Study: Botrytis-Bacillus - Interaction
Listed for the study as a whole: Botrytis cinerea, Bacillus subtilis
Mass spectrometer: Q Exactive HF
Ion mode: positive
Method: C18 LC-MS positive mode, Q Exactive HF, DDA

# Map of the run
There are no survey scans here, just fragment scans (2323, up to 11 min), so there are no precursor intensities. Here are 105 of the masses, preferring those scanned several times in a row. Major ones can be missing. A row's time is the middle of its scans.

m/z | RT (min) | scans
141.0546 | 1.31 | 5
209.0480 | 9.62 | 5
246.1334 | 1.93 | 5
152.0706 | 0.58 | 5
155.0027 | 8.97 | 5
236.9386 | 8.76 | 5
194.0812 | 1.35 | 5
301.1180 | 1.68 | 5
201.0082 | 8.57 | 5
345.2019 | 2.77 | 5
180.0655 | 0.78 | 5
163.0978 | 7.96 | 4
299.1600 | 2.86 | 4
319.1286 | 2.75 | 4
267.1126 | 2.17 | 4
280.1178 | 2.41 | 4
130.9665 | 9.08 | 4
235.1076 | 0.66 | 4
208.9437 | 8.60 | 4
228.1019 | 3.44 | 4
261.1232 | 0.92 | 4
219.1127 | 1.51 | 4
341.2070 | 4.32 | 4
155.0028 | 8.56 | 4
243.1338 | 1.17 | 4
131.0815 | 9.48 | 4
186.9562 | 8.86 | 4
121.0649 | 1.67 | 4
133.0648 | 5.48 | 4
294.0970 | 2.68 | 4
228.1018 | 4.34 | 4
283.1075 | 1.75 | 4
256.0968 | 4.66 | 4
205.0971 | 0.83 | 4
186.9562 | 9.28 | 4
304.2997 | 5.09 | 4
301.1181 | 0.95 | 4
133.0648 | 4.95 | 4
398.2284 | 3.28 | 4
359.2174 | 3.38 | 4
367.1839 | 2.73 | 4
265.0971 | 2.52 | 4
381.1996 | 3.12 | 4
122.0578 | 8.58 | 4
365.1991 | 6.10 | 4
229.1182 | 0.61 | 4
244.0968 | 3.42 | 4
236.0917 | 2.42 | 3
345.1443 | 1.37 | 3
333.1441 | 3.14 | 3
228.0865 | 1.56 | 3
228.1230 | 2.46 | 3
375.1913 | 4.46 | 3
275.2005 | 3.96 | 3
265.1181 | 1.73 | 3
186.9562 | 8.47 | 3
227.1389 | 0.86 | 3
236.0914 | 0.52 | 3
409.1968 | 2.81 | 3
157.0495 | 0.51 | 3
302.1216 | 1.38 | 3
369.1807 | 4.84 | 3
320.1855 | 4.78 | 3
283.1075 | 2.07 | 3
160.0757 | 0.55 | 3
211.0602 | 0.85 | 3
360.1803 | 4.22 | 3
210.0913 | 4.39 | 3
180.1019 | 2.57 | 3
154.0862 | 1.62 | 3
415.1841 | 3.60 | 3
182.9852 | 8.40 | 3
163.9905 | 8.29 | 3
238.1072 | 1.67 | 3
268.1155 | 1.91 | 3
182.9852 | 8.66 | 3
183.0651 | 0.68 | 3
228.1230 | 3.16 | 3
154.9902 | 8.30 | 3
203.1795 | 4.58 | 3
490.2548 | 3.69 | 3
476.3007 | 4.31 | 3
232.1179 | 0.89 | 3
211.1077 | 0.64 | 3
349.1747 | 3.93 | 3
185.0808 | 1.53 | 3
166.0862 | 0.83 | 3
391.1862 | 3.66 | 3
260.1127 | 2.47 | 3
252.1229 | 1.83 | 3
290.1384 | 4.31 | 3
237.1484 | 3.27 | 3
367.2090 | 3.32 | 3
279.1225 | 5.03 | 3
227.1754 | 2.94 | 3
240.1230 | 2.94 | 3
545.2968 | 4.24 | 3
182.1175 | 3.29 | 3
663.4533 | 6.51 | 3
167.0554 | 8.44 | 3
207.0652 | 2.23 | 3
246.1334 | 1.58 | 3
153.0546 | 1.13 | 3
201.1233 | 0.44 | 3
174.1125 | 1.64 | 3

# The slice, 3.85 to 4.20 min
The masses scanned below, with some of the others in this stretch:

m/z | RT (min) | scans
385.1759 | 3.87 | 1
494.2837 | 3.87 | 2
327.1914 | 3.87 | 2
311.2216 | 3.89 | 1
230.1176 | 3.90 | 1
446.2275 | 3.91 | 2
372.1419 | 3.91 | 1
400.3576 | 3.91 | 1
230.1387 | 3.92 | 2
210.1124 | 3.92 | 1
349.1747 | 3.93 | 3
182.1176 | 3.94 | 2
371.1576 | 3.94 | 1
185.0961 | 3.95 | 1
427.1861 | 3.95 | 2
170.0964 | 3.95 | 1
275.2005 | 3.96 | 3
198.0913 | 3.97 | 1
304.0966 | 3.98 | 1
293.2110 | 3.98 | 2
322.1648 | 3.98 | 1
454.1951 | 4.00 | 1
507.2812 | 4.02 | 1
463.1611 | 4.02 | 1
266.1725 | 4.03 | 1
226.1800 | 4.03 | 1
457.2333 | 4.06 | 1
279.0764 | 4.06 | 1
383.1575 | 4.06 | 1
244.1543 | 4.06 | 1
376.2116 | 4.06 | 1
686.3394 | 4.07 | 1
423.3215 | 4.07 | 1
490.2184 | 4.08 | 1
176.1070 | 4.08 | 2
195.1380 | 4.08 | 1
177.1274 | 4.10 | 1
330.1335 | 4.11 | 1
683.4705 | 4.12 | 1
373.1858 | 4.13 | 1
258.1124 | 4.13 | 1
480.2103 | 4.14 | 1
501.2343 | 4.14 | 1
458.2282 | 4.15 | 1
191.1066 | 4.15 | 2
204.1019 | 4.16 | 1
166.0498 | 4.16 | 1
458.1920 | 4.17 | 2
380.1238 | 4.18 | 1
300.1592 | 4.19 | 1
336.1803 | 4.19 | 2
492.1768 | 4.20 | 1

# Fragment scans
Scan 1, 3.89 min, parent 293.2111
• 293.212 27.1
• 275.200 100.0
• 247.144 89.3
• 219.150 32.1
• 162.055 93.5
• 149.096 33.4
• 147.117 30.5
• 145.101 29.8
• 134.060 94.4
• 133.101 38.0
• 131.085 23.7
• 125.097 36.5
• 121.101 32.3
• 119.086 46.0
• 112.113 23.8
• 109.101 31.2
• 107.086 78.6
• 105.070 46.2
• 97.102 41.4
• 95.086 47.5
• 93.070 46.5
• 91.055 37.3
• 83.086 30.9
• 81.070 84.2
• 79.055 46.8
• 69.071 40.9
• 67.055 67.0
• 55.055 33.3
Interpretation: Composition C18H29O3+; not identified further. (p = 1.00).
Annotated peaks: 55.055 C4H7+ | 67.055 C5H7+ | 69.071 C5H9+ | 79.055 C6H7+ | 81.070 C6H9+ | 83.086 C6H11+ | 91.055 C7H7+ | 93.070 C7H9+ | 95.086 C7H11+ (loss of C11H18O3) | 97.102 C7H13+ (loss of C11H16O3) | 105.070 C8H9+ (loss of C10H20O3) | 107.086 C8H11+ (loss of C10H18O3) | 109.101 C8H13+ (loss of C10H16O3) | 119.086 C9H11+ (loss of C9H18O3) | 121.101 C9H13+ (loss of C9H16O3) | 125.097 C8H13O+ (loss of C10H16O2) | 131.085 C10H11+ (loss of C8H18O3) | 133.101 C10H13+ (loss of C8H16O3) | 145.101 C11H13+ (loss of C7H16O3) | 147.117 C11H15+ (loss of C7H14O3) | 149.096 C10H13O+ (loss of C8H16O2) | 275.200 C18H27O2+ (loss of H2O) | 293.212 C18H29O3+ precursor

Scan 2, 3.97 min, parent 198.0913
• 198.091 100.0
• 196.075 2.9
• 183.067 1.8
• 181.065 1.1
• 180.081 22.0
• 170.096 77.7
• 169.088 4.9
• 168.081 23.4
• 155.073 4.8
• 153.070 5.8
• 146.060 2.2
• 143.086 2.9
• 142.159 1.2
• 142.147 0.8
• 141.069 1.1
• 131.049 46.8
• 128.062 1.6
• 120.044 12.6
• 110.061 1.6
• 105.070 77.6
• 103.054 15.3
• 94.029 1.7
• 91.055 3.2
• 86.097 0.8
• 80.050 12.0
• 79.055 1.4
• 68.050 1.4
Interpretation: Composition C13H12NO+; not identified further. Possibly formed in the source. (p = 0.99).
Annotated peaks: 80.050 C5H6N+ (loss of C8H6O) | 91.055 C7H7+ (loss of C6H5NO) | 103.054 C8H7+ (loss of C5H5NO) | 105.070 C8H9+ (loss of C5H3NO) | 120.044 C7H6NO+ (loss of C6H6) | 131.049 C9H7O+ (loss of C4H5N) | 153.070 C12H9+ (loss of CH3NO) | 168.081 C12H10N+ (loss of CH2O) | 170.096 C12H12N+ (loss of CO) | 180.081 C13H10N+ (loss of H2O) | 198.091 C13H12NO+ precursor

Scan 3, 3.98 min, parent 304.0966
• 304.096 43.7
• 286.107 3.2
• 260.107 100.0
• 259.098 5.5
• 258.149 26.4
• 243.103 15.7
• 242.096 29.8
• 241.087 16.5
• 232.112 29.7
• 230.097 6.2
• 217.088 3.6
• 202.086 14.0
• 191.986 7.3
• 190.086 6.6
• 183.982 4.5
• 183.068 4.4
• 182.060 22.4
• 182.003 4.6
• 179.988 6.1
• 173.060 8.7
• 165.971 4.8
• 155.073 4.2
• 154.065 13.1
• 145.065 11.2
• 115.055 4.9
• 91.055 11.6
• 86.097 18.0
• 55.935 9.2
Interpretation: Ion C19H14NO3+, likely [M+H]+ of C19H13NO3; structure open. (p = 0.84).
Annotated peaks: 91.055 C7H7+ | 115.055 C9H7+ (loss of C10H7NO3) | 145.065 C10H9O+ (loss of C9H5NO2) | 154.065 C11H8N+ (loss of C8H6O3) | 173.060 C11H9O2+ (loss of C8H5NO) | 182.060 C12H8NO+ (loss of C7H6O2) | 230.097 C17H12N+ (loss of C2H2O3) | 232.112 C17H14N+ (loss of C2O3) | 260.107 C18H14NO+ (loss of CO2) | 304.096 C19H14NO3+ precursor

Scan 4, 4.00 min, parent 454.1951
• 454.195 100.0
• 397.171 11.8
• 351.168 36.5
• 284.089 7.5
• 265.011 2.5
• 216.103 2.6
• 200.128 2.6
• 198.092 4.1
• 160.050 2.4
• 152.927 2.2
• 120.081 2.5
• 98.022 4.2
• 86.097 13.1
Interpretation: By mass alone: 120.081 C8H10N+, 86.097 C5H12N+. Commonly read as 86.097 (leucine or isoleucine immonium), though other structures fit.

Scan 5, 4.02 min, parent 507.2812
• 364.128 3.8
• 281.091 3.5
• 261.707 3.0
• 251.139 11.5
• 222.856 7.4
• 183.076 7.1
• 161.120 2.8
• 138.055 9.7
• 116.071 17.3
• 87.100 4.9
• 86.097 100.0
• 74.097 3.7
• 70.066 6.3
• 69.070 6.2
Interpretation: By mass alone: 138.055 C7H8NO2+, 116.071 C5H10NO2+, 86.097 C5H12N+, 69.070 C5H9+. Commonly read as 86.097 (leucine or isoleucine immonium), though other structures fit. Candidate ion formulas, none certain: C25H39N4O7+, score 0.15.

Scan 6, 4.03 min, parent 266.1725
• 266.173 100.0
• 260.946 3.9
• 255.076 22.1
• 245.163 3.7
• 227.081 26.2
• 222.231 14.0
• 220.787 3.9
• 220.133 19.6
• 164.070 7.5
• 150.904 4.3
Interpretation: Composition C13H25NNaO3+; not identified further. Another ion of the same compound would help confirm this.

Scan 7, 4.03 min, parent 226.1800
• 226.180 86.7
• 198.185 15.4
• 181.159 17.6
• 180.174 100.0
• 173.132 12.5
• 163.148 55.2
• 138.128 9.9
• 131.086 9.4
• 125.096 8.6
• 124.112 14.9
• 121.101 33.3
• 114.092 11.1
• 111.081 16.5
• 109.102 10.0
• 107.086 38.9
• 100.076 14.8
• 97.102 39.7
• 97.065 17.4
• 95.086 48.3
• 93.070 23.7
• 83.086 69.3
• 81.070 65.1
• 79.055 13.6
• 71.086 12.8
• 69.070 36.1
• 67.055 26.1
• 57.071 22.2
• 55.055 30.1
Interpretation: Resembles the [M+H-H2O]+ spectrum of FA 13:1;O2 (m/z 227.1642); the precursor differs by +HN -O. Ion formula C13H24NO2+. Suggests O replaced by NH (such as acid to amide). The scaffold is a hypothesis.
Annotated peaks: 55.055 C4H7+ (loss of C9H17NO2) | 57.071 C4H9+ (loss of C9H15NO2) | 67.055 C5H7+ (loss of C8H17NO2) | 69.070 C5H9+ (loss of C8H15NO2) | 71.086 C5H11+ (loss of C8H13NO2) | 79.055 C6H7+ (loss of C7H17NO2) | 81.070 C6H9+ (loss of C7H15NO2) | 83.086 C6H11+ (loss of C7H13NO2) | 93.070 C7H9+ (loss of C6H15NO2) | 95.086 C7H11+ (loss of C6H13NO2) | 97.065 C6H9O+ (loss of C7H15NO) | 97.102 C7H13+ (loss of C6H11NO2) | 100.076 C5H10NO+ (loss of C8H14O) | 107.086 C8H11+ (loss of C5H13NO2) | 109.102 C8H13+ (loss of C5H11NO2) | 111.081 C7H11O+ (loss of C6H13NO) | 114.092 C6H12NO+ (loss of C7H12O) | 121.101 C9H13+ (loss of C4H11NO2) | 124.112 C8H14N+ (loss of C5H10O2) | 125.096 C8H13O+ (loss of C5H11NO) | 138.128 C9H16N+ (loss of C4H8O2) | 163.148 C12H19+ (loss of CH5NO2) | 180.174 C12H22N+ (loss of CH2O2) | 181.159 C12H21O+ (loss of CH3NO) | 226.180 C13H24NO2+ precursor

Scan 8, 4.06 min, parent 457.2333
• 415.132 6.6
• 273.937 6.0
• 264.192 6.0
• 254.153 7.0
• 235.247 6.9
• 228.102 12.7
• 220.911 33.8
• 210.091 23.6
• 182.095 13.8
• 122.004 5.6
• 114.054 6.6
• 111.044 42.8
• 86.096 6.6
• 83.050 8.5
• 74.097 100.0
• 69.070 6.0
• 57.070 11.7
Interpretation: By mass alone: 111.044 C6H7O2+, 86.096 C5H12N+, 74.097 C4H12N+, 69.070 C5H9+, 57.070 C4H9+.

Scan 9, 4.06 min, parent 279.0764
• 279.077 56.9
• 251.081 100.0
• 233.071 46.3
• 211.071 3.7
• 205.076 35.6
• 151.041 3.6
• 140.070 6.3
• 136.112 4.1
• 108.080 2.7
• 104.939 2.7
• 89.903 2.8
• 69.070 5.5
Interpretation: Ion C16H11N2O3+, likely [M+H]+ of C16H10N2O3; structure open. (p = 0.98).
Annotated peaks: 205.076 C14H9N2+ (loss of C2H2O3) | 233.071 C15H9N2O+ (loss of CH2O2) | 251.081 C15H11N2O2+ (loss of CO) | 279.077 C16H11N2O3+ precursor
Chance of each structure for C16H10N2O3 [M+H]+: 1-(furan-3-yl)-9H-pyrido[3,4-b]indole-3-carboxylic acid, O=C(O)c1cc2c([nH]c3ccccc32)c(-c2ccoc2)n1 (24%) | Dehydroxymethylflazine, O=C(O)c1cc2c([nH]c3ccccc32)c(-c2ccco2)n1 (23%) | O=C(O)C(=O)c1c[nH]c2c1ccc1c3ccccc3[nH]c12 (4%) | 11-oxo-5,10-dihydroindolo[3,2-b]quinoline-9-carboxylic acid, O=C(O)c1cccc2c1[nH]c1c(=O)c3ccccc3[nH]c12 (3%) | none of these (46%)

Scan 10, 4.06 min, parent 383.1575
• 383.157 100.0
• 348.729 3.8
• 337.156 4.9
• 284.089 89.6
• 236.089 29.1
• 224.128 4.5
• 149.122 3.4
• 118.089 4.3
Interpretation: Tentative composition C19H24N2NaO5+. (p = 0.53).
Annotated peaks: 224.128 C12H18NO3+ (loss of C7H6NNaO2) | 236.089 C10H15NNaO4+ (loss of C9H9NO) | 284.089 C14H15NNaO4+ (loss of C5H9NO) | 383.157 C19H24N2NaO5+ precursor

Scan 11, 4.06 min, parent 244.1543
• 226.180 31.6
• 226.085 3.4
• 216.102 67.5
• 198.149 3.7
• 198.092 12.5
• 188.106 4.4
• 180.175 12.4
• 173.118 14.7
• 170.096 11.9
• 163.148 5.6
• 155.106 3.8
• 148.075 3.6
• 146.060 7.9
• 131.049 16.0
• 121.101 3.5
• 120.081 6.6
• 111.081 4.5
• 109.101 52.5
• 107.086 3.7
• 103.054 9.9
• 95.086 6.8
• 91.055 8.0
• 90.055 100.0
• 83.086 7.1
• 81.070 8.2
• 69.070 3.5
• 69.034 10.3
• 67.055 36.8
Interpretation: Composition C12H22NO4+; not identified further. (p = 1.00). Class: Carboxylic acids and derivatives.
Annotated peaks: 67.055 C5H7+ (loss of C7H15NO4) | 69.034 C4H5O+ (loss of C8H17NO3) | 81.070 C6H9+ (loss of C6H13NO4) | 83.086 C6H11+ (loss of C6H11NO4) | 90.055 C3H8NO2+ (loss of C9H14O2) | 91.055 C7H7+ | 95.086 C7H11+ (loss of C5H11NO4) | 103.054 C8H7+ | 109.101 C8H13+ (loss of C4H9NO4) | 111.081 C7H11O+ (loss of C5H11NO3) | 120.081 C8H10N+ | 131.049 C9H7O+ | 146.060 C9H8NO+ | 173.118 C9H17O3+ (loss of C3H5NO)

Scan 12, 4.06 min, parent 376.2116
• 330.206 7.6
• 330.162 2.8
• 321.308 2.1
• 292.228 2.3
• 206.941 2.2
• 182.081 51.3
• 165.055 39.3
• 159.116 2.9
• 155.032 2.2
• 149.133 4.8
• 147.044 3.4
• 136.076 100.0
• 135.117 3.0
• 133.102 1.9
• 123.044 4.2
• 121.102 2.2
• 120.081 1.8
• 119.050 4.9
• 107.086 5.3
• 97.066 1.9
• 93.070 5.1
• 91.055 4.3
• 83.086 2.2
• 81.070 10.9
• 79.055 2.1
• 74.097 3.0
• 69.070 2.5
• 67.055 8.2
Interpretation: Ion C21H30NO5+, likely [M+H]+ of C21H29NO5; structure open. (p = 0.81). Class: Carboxylic acids and derivatives.
Annotated peaks: 67.055 C5H7+ | 81.070 C6H9+ | 91.055 C7H7+ | 93.070 C7H9+ | 107.086 C8H11+ | 119.050 C8H7O+ | 123.044 C7H7O2+ | 136.076 C8H10NO+ | 149.133 C11H17+ | 165.055 C9H9O3+ | 182.081 C9H12NO3+ (loss of C12H18O2) | 330.206 C20H28NO3+ (loss of CH2O2)

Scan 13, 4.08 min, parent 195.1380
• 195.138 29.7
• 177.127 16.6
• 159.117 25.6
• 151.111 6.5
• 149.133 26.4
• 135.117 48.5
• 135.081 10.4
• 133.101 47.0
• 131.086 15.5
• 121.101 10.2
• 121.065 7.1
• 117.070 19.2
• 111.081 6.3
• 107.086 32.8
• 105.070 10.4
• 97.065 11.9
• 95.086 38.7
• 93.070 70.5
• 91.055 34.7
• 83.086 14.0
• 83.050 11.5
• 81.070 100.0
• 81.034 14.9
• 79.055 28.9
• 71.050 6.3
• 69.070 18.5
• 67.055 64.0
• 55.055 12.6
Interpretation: Composition C12H19O2+; not identified further. (p = 1.00).
Annotated peaks: 55.055 C4H7+ (loss of C8H12O2) | 67.055 C5H7+ (loss of C7H12O2) | 69.070 C5H9+ (loss of C7H10O2) | 71.050 C4H7O+ (loss of C8H12O) | 79.055 C6H7+ (loss of C6H12O2) | 81.034 C5H5O+ (loss of C7H14O) | 81.070 C6H9+ (loss of C6H10O2) | 83.050 C5H7O+ (loss of C7H12O) | 83.086 C6H11+ (loss of C6H8O2) | 91.055 C7H7+ (loss of C5H12O2) | 93.070 C7H9+ (loss of C5H10O2) | 95.086 C7H11+ (loss of C5H8O2) | 97.065 C6H9O+ (loss of C6H10O) | 105.070 C8H9+ (loss of C4H10O2) | 107.086 C8H11+ (loss of C4H8O2) | 111.081 C7H11O+ (loss of C5H8O) | 117.070 C9H9+ | 121.065 C8H9O+ (loss of C4H10O) | 121.101 C9H13+ (loss of C3H6O2) | 131.086 C10H11+ | 133.101 C10H13+ (loss of C2H6O2) | 135.081 C9H11O+ (loss of C3H8O) | 135.117 C10H15+ (loss of C2H4O2) | 149.133 C11H17+ (loss of CH2O2) | 151.111 C10H15O+ (loss of C2H4O) | 159.117 C12H15+ (loss of 2 H2O) | 177.127 C12H17O+ (loss of H2O) | 195.138 C12H19O2+ precursor

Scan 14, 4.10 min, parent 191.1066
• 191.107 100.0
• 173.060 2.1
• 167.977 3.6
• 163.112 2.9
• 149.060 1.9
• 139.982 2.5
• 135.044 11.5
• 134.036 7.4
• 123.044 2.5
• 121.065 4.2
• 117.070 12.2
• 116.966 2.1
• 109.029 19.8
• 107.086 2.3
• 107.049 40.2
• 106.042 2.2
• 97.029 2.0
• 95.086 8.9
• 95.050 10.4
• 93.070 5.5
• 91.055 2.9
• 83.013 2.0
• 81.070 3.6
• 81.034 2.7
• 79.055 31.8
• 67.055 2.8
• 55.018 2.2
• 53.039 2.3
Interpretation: Composition C12H15O2+; not identified further. (p = 0.99).
Annotated peaks: 53.039 C4H5+ (loss of C8H10O2) | 55.018 C3H3O+ (loss of C9H12O) | 67.055 C5H7+ (loss of C7H8O2) | 79.055 C6H7+ (loss of C6H8O2) | 81.034 C5H5O+ (loss of C7H10O) | 81.070 C6H9+ (loss of C6H6O2) | 83.013 C4H3O2+ (loss of C8H12) | 91.055 C7H7+ (loss of C5H8O2) | 93.070 C7H9+ (loss of C5H6O2) | 95.050 C6H7O+ (loss of C6H8O) | 95.086 C7H11+ (loss of C5H4O2) | 97.029 C5H5O2+ (loss of C7H10) | 107.049 C7H7O+ (loss of C5H8O) | 107.086 C8H11+ (loss of C4H4O2) | 109.029 C6H5O2+ (loss of C6H10) | 117.070 C9H9+ (loss of C3H6O2) | 121.065 C8H9O+ (loss of C4H6O) | 123.044 C7H7O2+ (loss of C5H8) | 134.036 C8H6O2+• | 135.044 C8H7O2+ (loss of C4H8) | 149.060 C9H9O2+ (loss of C3H6) | 163.112 C11H15O+ (loss of CO) | 191.107 C12H15O2+ precursor

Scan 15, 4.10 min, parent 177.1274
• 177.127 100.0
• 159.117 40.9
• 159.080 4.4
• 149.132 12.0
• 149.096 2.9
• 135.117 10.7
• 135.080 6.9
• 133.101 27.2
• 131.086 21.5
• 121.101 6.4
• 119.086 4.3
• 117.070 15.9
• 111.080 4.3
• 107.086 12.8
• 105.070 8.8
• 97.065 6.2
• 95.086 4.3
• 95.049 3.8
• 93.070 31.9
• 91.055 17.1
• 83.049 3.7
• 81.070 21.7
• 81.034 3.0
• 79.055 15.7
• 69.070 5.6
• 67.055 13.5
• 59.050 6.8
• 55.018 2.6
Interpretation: Composition C12H17O+; not identified further. (p = 1.00).
Annotated peaks: 55.018 C3H3O+ (loss of C9H14) | 59.050 C3H7O+ (loss of C9H10) | 67.055 C5H7+ (loss of C7H10O) | 69.070 C5H9+ (loss of C7H8O) | 79.055 C6H7+ (loss of C6H10O) | 81.034 C5H5O+ (loss of C7H12) | 81.070 C6H9+ (loss of C6H8O) | 83.049 C5H7O+ (loss of C7H10) | 91.055 C7H7+ (loss of C5H10O) | 93.070 C7H9+ (loss of C5H8O) | 95.049 C6H7O+ (loss of C6H10) | 95.086 C7H11+ (loss of C5H6O) | 97.065 C6H9O+ (loss of C6H8) | 105.070 C8H9+ (loss of C4H8O) | 107.086 C8H11+ (loss of C4H6O) | 111.080 C7H11O+ (loss of C5H6) | 117.070 C9H9+ (loss of C3H8O) | 119.086 C9H11+ (loss of C3H6O) | 121.101 C9H13+ (loss of C3H4O) | 131.086 C10H11+ (loss of C2H6O) | 133.101 C10H13+ (loss of C2H4O) | 135.080 C9H11O+ (loss of C3H6) | 135.117 C10H15+ (loss of C2H2O) | 149.096 C10H13O+ (loss of C2H4) | 149.132 C11H17+ (loss of CO) | 159.117 C12H15+ (loss of H2O) | 177.127 C12H17O+ precursor

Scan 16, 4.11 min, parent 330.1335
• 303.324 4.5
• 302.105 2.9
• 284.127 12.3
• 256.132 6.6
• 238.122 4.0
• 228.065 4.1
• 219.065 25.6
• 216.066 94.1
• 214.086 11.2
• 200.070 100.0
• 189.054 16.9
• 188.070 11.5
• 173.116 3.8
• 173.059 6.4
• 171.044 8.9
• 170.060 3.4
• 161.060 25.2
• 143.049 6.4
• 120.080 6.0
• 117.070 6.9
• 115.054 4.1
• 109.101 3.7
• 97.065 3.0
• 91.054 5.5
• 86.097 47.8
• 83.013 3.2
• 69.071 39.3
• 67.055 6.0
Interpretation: Composition C18H20NO5+; not identified further. (p = 1.00).
Annotated peaks: 67.055 C5H7+ | 69.071 C5H9+ | 86.097 C5H12N+ | 91.054 C7H7+ | 115.054 C9H7+ | 117.070 C9H9+ | 120.080 C8H10N+ | 143.049 C10H7O+ (loss of C8H13NO4) | 161.060 C10H9O2+ (loss of C8H11NO3) | 171.044 C11H7O2+ (loss of C7H13NO3) | 173.059 C11H9O2+ (loss of C7H11NO3) | 188.070 C11H10NO2+ (loss of C7H10O3) | 189.054 C11H9O3+ (loss of C7H11NO2) | 200.070 C12H10NO2+ (loss of C6H10O3) | 214.086 C13H12NO2+ (loss of C5H8O3) | 216.066 C12H10NO3+ (loss of C6H10O2) | 219.065 C12H11O4+ (loss of C6H9NO) | 228.065 C13H10NO3+ (loss of C5H10O2)

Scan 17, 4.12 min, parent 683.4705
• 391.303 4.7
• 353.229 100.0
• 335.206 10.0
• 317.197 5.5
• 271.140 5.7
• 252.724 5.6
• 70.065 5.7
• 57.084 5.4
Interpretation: Tentative composition C36H68NaO10+.

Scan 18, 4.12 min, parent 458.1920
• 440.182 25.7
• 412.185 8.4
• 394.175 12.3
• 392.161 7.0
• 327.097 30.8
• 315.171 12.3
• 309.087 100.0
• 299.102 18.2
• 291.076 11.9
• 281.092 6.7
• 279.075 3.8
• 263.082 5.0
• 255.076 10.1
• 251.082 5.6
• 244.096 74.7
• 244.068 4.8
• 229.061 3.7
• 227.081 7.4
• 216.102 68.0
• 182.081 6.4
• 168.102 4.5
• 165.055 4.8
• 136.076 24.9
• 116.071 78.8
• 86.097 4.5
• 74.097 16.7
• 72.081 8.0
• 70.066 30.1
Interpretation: Ion C23H28N3O7+, likely [M+H]+ of C23H27N3O7; structure open. (p = 0.96).
Annotated peaks: 70.066 C4H8N+ | 72.081 C4H10N+ | 74.097 C4H12N+ | 86.097 C5H12N+ | 116.071 C5H10NO2+ | 136.076 C8H10NO+ | 165.055 C9H9O3+ | 168.102 C9H14NO2+ | 182.081 C9H12NO3+ | 216.102 C13H14NO2+ | 244.096 C14H14NO3+ | 251.082 C15H11N2O2+ | 263.082 C16H11N2O2+ (loss of C7H17NO5) | 281.092 C16H13N2O3+ (loss of C7H15NO4) | 309.087 C17H13N2O4+ (loss of C6H15NO3) | 315.171 C18H23N2O3+ (loss of C5H5NO4) | 392.161 C22H22N3O4+ | 440.182 C23H26N3O6+ (loss of H2O)

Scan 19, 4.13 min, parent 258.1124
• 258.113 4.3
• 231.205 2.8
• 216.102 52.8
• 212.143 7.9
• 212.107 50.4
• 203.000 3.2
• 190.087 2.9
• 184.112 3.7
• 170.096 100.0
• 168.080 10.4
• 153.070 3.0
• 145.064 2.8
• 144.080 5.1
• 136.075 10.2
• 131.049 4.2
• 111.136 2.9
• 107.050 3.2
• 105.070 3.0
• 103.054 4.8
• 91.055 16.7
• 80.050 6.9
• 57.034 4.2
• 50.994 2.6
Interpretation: Ion C15H16NO3+, likely [M+H]+ of C15H15NO3; structure open. (p = 0.97). Class: Carboxylic acids and derivatives.
Annotated peaks: 57.034 C3H5O+ | 80.050 C5H6N+ (loss of C10H10O3) | 91.055 C7H7+ (loss of C8H9NO3) | 103.054 C8H7+ (loss of C7H9NO3) | 131.049 C9H7O+ (loss of C6H9NO2) | 136.075 C8H10NO+ (loss of C7H6O2) | 144.080 C10H10N+ (loss of C5H6O3) | 168.080 C12H10N+ (loss of C3H6O3) | 170.096 C12H12N+ (loss of C3H4O3) | 212.107 C14H14NO+ (loss of CH2O2) | 216.102 C13H14NO2+ (loss of C2H2O) | 258.113 C15H16NO3+ precursor
Chance of each structure for C15H15NO3 [M+H]+: CC(=O)c1cccn1C(Cc1ccccc1)C(=O)O (in silico) (21%) | 2-(1-benzylpyrrol-3-yl)-3-oxobutanoic acid, CC(=O)C(C(=O)O)c1ccn(Cc2ccccc2)c1 (3%) | none of these (76%)

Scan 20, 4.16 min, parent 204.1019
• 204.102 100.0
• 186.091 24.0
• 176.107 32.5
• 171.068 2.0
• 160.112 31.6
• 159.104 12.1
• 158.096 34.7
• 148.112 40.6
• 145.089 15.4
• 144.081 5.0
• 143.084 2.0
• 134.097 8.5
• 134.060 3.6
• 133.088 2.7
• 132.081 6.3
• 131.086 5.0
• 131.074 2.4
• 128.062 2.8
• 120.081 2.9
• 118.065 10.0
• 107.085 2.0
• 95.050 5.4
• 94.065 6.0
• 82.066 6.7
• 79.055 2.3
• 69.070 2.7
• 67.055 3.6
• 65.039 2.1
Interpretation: Composition C12H14NO2+; not identified further. Possibly formed in the source. (p = 1.00).
Annotated peaks: 65.039 C5H5+ (loss of C7H9NO2) | 67.055 C5H7+ (loss of C7H7NO2) | 69.070 C5H9+ (loss of C7H5NO2) | 79.055 C6H7+ (loss of C6H7NO2) | 82.066 C5H8N+ (loss of C7H6O2) | 94.065 C6H8N+ (loss of C6H6O2) | 95.050 C6H7O+ (loss of C6H7NO) | 107.085 C8H11+ (loss of C4H3NO2) | 118.065 C8H8N+ (loss of C4H6O2) | 120.081 C8H10N+ (loss of C4H4O2) | 131.086 C10H11+ (loss of C2H3NO2) | 132.081 C9H10N+ (loss of C3H4O2) | 134.060 C8H8NO+ (loss of C4H6O) | 134.097 C9H12N+ (loss of C3H2O2) | 144.081 C10H10N+ (loss of C2H4O2) | 145.089 C10H11N+• | 148.112 C10H14N+ (loss of C2O2) | 158.096 C11H12N+ (loss of CH2O2) | 159.104 C11H13N+• | 160.112 C11H14N+ (loss of CO2) | 176.107 C11H14NO+ (loss of CO) | 186.091 C12H12NO+ (loss of H2O) | 204.102 C12H14NO2+ precursor

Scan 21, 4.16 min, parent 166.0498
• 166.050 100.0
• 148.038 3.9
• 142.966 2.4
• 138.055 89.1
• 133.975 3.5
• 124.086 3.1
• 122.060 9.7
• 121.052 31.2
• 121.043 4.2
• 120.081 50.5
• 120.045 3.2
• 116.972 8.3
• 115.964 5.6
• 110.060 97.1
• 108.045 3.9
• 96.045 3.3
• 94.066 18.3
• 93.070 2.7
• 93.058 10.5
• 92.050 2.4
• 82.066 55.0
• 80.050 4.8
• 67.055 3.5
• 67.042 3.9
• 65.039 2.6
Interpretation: Composition C8H8NO3+; not identified further. (p = 1.00).
Annotated peaks: 80.050 C5H6N+ (loss of C3H2O3) | 82.066 C5H8N+ (loss of C3O3) | 93.058 C6H7N+• | 94.066 C6H8N+ (loss of C2O3) | 108.045 C6H6NO+ (loss of C2H2O2) | 110.060 C6H8NO+ (loss of C2O2) | 121.052 C7H7NO+• | 122.060 C7H8NO+ (loss of CO2) | 138.055 C7H8NO2+ (loss of CO) | 166.050 C8H8NO3+ precursor

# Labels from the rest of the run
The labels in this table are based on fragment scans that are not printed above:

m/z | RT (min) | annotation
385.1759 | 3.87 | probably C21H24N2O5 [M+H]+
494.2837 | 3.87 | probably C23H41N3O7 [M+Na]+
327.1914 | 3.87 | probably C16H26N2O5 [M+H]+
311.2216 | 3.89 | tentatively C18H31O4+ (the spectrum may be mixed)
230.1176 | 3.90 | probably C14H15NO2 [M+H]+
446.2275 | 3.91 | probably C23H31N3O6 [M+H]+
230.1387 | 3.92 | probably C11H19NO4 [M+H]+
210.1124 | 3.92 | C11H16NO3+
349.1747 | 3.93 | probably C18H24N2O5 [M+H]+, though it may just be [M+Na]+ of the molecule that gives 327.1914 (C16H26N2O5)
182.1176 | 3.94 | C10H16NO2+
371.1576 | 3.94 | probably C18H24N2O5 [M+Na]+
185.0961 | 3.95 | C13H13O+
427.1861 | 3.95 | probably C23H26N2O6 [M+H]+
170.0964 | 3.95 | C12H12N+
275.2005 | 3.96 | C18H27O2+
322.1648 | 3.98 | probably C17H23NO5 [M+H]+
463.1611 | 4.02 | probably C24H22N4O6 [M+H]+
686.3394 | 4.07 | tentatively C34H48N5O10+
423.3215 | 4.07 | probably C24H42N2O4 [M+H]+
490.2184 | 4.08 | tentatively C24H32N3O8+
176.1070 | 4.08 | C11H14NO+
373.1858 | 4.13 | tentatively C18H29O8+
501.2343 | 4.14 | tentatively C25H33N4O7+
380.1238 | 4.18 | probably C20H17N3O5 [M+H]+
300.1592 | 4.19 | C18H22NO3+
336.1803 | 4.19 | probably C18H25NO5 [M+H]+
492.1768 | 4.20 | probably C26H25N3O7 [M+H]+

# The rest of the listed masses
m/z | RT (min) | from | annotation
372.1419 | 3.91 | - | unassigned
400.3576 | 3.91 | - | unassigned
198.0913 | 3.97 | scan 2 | C13H12NO+
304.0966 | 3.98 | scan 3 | probably C19H13NO3 [M+H]+
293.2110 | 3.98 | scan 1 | C18H29O3+
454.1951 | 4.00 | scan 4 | unassigned
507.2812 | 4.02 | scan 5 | unassigned
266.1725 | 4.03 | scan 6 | probably C13H25NNaO3+
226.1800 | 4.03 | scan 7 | C13H24NO2+
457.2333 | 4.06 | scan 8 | unassigned
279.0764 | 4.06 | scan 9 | probably C16H10N2O3 [M+H]+
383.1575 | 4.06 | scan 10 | tentatively C19H24N2NaO5+
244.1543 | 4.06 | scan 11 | C12H22NO4+
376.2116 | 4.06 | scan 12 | probably C21H29NO5 [M+H]+
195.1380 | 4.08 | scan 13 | C12H19O2+
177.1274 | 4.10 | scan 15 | C12H17O+
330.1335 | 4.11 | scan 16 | C18H20NO5+
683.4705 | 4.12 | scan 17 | tentatively C36H68NaO10+
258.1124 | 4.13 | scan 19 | probably C15H15NO3 [M+H]+
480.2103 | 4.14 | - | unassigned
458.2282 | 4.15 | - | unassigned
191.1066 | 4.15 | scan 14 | C12H15O2+
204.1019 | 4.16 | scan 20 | C12H14NO2+
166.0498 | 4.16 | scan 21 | C8H8NO3+
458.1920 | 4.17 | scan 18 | probably C23H27N3O7 [M+H]+